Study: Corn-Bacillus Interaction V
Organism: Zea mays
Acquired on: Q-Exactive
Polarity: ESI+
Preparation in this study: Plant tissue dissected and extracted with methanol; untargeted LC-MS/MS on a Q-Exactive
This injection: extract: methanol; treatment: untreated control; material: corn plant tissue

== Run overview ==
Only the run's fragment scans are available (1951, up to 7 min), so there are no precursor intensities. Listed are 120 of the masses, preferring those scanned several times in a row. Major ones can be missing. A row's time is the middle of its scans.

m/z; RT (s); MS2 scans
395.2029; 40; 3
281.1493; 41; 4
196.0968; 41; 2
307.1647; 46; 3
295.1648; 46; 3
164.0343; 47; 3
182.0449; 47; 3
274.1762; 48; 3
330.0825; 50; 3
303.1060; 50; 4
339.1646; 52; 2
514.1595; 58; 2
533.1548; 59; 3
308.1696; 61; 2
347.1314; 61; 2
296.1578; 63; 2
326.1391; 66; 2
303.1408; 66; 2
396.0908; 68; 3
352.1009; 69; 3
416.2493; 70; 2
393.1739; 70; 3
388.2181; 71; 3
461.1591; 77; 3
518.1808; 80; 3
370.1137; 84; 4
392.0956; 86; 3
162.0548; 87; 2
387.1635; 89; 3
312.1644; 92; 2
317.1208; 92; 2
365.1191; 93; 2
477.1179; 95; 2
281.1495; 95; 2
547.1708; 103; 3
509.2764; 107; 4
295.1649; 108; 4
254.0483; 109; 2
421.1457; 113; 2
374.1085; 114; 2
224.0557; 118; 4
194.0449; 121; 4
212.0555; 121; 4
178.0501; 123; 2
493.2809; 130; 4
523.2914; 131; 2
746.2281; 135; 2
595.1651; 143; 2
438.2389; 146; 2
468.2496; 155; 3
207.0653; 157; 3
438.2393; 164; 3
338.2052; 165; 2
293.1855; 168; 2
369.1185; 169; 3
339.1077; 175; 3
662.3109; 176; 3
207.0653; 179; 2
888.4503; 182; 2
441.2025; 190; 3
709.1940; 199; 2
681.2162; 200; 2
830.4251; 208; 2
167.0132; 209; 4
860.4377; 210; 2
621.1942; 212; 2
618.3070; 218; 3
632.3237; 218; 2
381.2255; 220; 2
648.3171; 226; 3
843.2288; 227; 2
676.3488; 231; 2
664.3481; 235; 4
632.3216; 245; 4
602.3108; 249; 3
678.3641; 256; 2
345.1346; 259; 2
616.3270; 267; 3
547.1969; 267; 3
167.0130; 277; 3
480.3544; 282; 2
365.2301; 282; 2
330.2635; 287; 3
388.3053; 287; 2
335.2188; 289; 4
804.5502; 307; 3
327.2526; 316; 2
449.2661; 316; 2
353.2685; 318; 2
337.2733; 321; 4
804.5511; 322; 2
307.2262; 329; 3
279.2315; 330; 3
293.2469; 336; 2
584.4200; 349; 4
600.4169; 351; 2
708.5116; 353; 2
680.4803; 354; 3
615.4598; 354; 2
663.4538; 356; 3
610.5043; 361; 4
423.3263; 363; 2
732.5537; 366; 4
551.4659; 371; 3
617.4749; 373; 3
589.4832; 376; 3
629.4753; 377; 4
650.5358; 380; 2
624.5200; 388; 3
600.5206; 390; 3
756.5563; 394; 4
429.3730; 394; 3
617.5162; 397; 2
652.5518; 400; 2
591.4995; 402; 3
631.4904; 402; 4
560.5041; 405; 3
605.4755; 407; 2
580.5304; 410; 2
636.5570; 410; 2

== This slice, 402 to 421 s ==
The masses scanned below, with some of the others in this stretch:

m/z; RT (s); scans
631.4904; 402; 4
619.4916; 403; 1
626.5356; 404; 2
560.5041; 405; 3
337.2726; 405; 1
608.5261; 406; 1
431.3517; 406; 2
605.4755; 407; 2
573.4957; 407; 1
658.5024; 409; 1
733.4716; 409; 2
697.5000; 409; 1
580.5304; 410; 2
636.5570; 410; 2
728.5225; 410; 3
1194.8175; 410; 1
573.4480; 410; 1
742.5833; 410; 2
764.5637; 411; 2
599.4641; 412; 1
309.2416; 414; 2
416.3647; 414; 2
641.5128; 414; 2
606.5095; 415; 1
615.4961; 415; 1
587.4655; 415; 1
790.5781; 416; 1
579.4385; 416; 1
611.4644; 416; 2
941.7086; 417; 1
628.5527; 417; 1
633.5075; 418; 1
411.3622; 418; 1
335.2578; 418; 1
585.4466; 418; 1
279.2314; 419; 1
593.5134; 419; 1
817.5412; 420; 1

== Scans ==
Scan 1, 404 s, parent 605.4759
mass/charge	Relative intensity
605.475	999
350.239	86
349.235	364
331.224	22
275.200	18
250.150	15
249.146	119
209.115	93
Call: Tentative composition C35H66NaO6+. Confidence 0.62.
Peaks:
605.475 C35H66NaO6+ (precursor)
349.235 C19H34NaO4+
331.224 C19H32NaO3+
249.146 C13H22NaO3+
209.115 C10H18NaO3+

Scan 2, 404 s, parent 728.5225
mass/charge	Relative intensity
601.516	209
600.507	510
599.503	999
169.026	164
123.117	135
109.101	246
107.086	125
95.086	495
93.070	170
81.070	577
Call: [M+NH4]+ of C40H71O8P; probably CCCCCC=CCC=CCCCCCCCC(=O)OCC(COP(=O)(O)OC)OC(=O)CCCCCCCC=CCC=CCCCCC or a near isomer. Confidence 0.72.
Peaks:
601.516 C39H69O4+
599.503 C39H67O4+
169.026 C4H10O5P+
123.117 C9H15+
109.101 C8H13+
107.086 C8H11+
95.086 C7H11+
93.070 C7H9+
81.070 C6H9+

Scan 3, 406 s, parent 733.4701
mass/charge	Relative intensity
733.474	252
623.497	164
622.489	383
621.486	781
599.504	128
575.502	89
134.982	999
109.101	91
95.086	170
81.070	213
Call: Low-mass fragments fit 109.101 C8H13+, 95.086 C7H11+, 81.070 C6H9+.

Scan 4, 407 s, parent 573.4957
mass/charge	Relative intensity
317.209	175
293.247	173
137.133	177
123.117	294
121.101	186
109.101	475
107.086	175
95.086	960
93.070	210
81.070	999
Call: Low-mass fragments fit 137.133 C10H17+, 123.117 C9H15+, 121.101 C9H13+, 109.101 C8H13+, 107.086 C8H11+, 95.086 C7H11+, 93.070 C7H9+, 81.070 C6H9+.

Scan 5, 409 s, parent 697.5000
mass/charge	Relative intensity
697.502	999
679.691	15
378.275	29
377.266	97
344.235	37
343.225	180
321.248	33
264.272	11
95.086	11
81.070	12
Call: Low-mass fragments fit 95.086 C7H11+, 81.070 C6H9+.

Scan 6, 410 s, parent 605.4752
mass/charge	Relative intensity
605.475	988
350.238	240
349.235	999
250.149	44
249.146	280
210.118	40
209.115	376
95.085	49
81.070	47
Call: Tentative composition C35H66NaO6+. Confidence 0.62.
Peaks:
605.475 C35H66NaO6+ (precursor)
349.235 C19H34NaO4+
249.146 C13H22NaO3+
209.115 C10H18NaO3+
95.085 C7H11+
81.070 C6H9+

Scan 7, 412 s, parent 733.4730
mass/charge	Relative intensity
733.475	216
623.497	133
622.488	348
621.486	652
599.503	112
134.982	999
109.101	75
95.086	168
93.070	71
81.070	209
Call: Tentatively CCCCCC=CCC=CCCCCCCCC(=O)OCC(COP(=O)(O)OC)OC(=O)CCCCCCCC=CCC=CCCCCC or a related isomer (C40H71O8P, [M+Na]+). This scan alone may not settle the call. Confidence 0.57.
Peaks:
733.475 C40H71NaO8P+ (precursor)
623.497 C39H68NaO4+
134.982 CH5NaO4P+
109.101 C8H13+
95.086 C7H11+
93.070 C7H9+
81.070 C6H9+

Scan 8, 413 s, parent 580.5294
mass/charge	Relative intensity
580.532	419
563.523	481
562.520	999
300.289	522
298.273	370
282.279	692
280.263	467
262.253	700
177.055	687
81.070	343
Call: Ion C36H70NO4+, likely [M+H]+ of C36H69NO4; structure open. Confidence 0.96.
Peaks:
580.532 C36H70NO4+ (precursor)
562.520 C36H68NO3+
300.289 C18H38NO2+
298.273 C18H36NO2+
282.279 C18H36NO+
280.263 C18H34NO+
262.253 C18H32N+
81.070 C6H9+

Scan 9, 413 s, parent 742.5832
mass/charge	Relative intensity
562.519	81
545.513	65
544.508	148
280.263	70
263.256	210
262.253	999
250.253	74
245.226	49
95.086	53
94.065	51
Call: Lipid HexCer 36:2;O3 (C42H79NO9, [M+H]+); chains and positions are not fixed. Confidence 0.97.
Peaks:
562.519 C36H68NO3+
544.508 C36H66NO2+
280.263 C18H34NO+
262.253 C18H32N+
250.253 C17H32N+
245.226 C18H29+
95.086 C7H11+
94.065 C6H8N+

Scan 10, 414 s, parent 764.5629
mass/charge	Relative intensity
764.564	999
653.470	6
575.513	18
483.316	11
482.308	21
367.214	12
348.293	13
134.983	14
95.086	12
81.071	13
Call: Elutes with scan 9, and the two masses fit one molecule, C42H79NO9, as [M+H]+ there and [M+Na]+ here. Likely the lipid HexCer 36:2;O3 (C42H79NO9, [M+Na]+). This scan alone may not settle the call. Confidence 0.79.
Peaks:
764.564 C42H79NNaO9+ (precursor)
482.308 C24H45NNaO7+
367.214 C23H29NO3+•
95.086 C7H11+
81.071 C6H9+

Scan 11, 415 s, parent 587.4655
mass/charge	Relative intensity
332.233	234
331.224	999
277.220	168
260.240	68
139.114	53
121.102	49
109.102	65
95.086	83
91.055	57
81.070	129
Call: Low-mass fragments fit 109.102 C8H13+, 95.086 C7H11+, 91.055 C7H7+, 81.070 C6H9+.

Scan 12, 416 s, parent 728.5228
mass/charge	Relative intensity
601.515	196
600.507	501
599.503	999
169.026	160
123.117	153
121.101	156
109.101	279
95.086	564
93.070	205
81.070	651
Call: Tentative composition C40H75NO8P+. Confidence 0.79.
Peaks:
599.503 C39H67O4+
169.026 C4H10O5P+
123.117 C9H15+
121.101 C9H13+
109.101 C8H13+
95.086 C7H11+
93.070 C7H9+
81.070 C6H9+

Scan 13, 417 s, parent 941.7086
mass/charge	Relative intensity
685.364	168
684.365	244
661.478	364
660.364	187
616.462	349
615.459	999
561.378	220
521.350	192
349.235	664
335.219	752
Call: Unassigned.

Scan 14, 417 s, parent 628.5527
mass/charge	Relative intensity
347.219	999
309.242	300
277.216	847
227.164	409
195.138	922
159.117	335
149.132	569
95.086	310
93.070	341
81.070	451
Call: Low-mass fragments fit 159.117 C12H15+, 149.132 C11H17+, 95.086 C7H11+, 93.070 C7H9+, 81.070 C6H9+.

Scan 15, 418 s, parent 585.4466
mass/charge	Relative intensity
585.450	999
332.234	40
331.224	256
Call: Tentative composition C35H62NaO5+.
Peaks:
585.450 C35H62NaO5+ (precursor)
331.224 C19H32NaO3+

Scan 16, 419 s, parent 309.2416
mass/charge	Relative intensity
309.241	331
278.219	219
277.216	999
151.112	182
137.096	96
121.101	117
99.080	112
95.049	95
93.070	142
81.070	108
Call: Likely the lipid FA 18:3;O methyl ester (C19H32O3, [M+H]+). Confidence 0.72.
Peaks:
309.241 C19H33O3+ (precursor)
277.216 C18H29O2+
151.112 C10H15O+
137.096 C9H13O+
121.101 C9H13+
99.080 C6H11O+
95.049 C6H7O+
93.070 C7H9+
81.070 C6H9+

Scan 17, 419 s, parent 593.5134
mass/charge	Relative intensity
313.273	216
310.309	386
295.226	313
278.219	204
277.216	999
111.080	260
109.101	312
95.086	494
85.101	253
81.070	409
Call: Low-mass fragments fit 109.101 C8H13+, 95.086 C7H11+, 85.101 C6H13+, 81.070 C6H9+. Ranked ion formulas (unconfirmed): C37H69O5+ 0.50.

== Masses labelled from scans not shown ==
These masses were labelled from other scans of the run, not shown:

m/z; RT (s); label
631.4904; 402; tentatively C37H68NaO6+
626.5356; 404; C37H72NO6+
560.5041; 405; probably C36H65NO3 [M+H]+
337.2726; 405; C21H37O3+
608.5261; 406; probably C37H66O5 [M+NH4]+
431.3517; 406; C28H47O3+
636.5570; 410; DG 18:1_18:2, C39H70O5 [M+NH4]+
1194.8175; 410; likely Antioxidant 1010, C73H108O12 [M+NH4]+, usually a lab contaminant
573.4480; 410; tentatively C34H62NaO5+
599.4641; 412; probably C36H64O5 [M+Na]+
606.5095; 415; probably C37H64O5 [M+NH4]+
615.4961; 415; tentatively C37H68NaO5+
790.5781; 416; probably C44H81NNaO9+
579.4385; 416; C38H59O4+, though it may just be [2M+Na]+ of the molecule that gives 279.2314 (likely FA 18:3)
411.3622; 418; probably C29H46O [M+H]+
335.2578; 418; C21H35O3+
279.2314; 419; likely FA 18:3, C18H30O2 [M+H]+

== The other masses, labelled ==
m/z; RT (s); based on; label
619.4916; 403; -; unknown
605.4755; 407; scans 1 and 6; tentatively C35H66NaO6+
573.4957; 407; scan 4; unknown
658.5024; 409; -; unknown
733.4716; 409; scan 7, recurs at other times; tentatively CCCCCC=CCC=CCCCCCCCC(=O)OCC(COP(=O)(O)OC)OC(=O)CCCCCCCC=CCC=CCCCCC or an isomer, C40H71O8P [M+Na]+ (perhaps background, or a peak's tail)
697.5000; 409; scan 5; unknown
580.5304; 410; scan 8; probably C36H69NO4 [M+H]+
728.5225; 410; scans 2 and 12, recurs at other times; likely CCCCCC=CCC=CCCCCCCCC(=O)OCC(COP(=O)(O)OC)OC(=O)CCCCCCCC=CCC=CCCCCC or an isomer, C40H71O8P [M+NH4]+ (perhaps background, or a peak's tail)
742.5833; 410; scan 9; HexCer 36:2;O3, C42H79NO9 [M+H]+
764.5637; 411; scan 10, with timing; probably [M+Na]+ of the molecule that gives 742.5833 (HexCer 36:2;O3)
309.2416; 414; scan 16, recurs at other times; likely FA 18:3;O methyl ester, C19H32O3 [M+H]+ (perhaps background, or a peak's tail)
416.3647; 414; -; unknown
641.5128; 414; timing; probably [M+Na]+ of the molecule that gives 636.5570 (DG 18:1_18:2)
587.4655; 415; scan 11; unknown
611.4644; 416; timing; probably [M+Na]+ of the molecule that gives 606.5095 (C37H64O5)
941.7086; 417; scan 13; unknown
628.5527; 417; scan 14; unknown
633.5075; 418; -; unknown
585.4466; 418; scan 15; tentatively C35H62NaO5+
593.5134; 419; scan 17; unknown
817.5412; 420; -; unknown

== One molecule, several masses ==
- At 410 s, 2 masses probably come from one molecule, DG 18:1_18:2 (C39H70O5): 636.5570 [M+NH4]+ and 641.5128 [M+Na]+.
- At 410 s, 2 masses probably come from one molecule, HexCer 36:2;O3 (C42H79NO9): 742.5833 [M+H]+ and 764.5637 [M+Na]+.
- At 415 s, 2 masses probably come from one molecule, C37H64O5: 606.5095 [M+NH4]+ and 611.4644 [M+Na]+.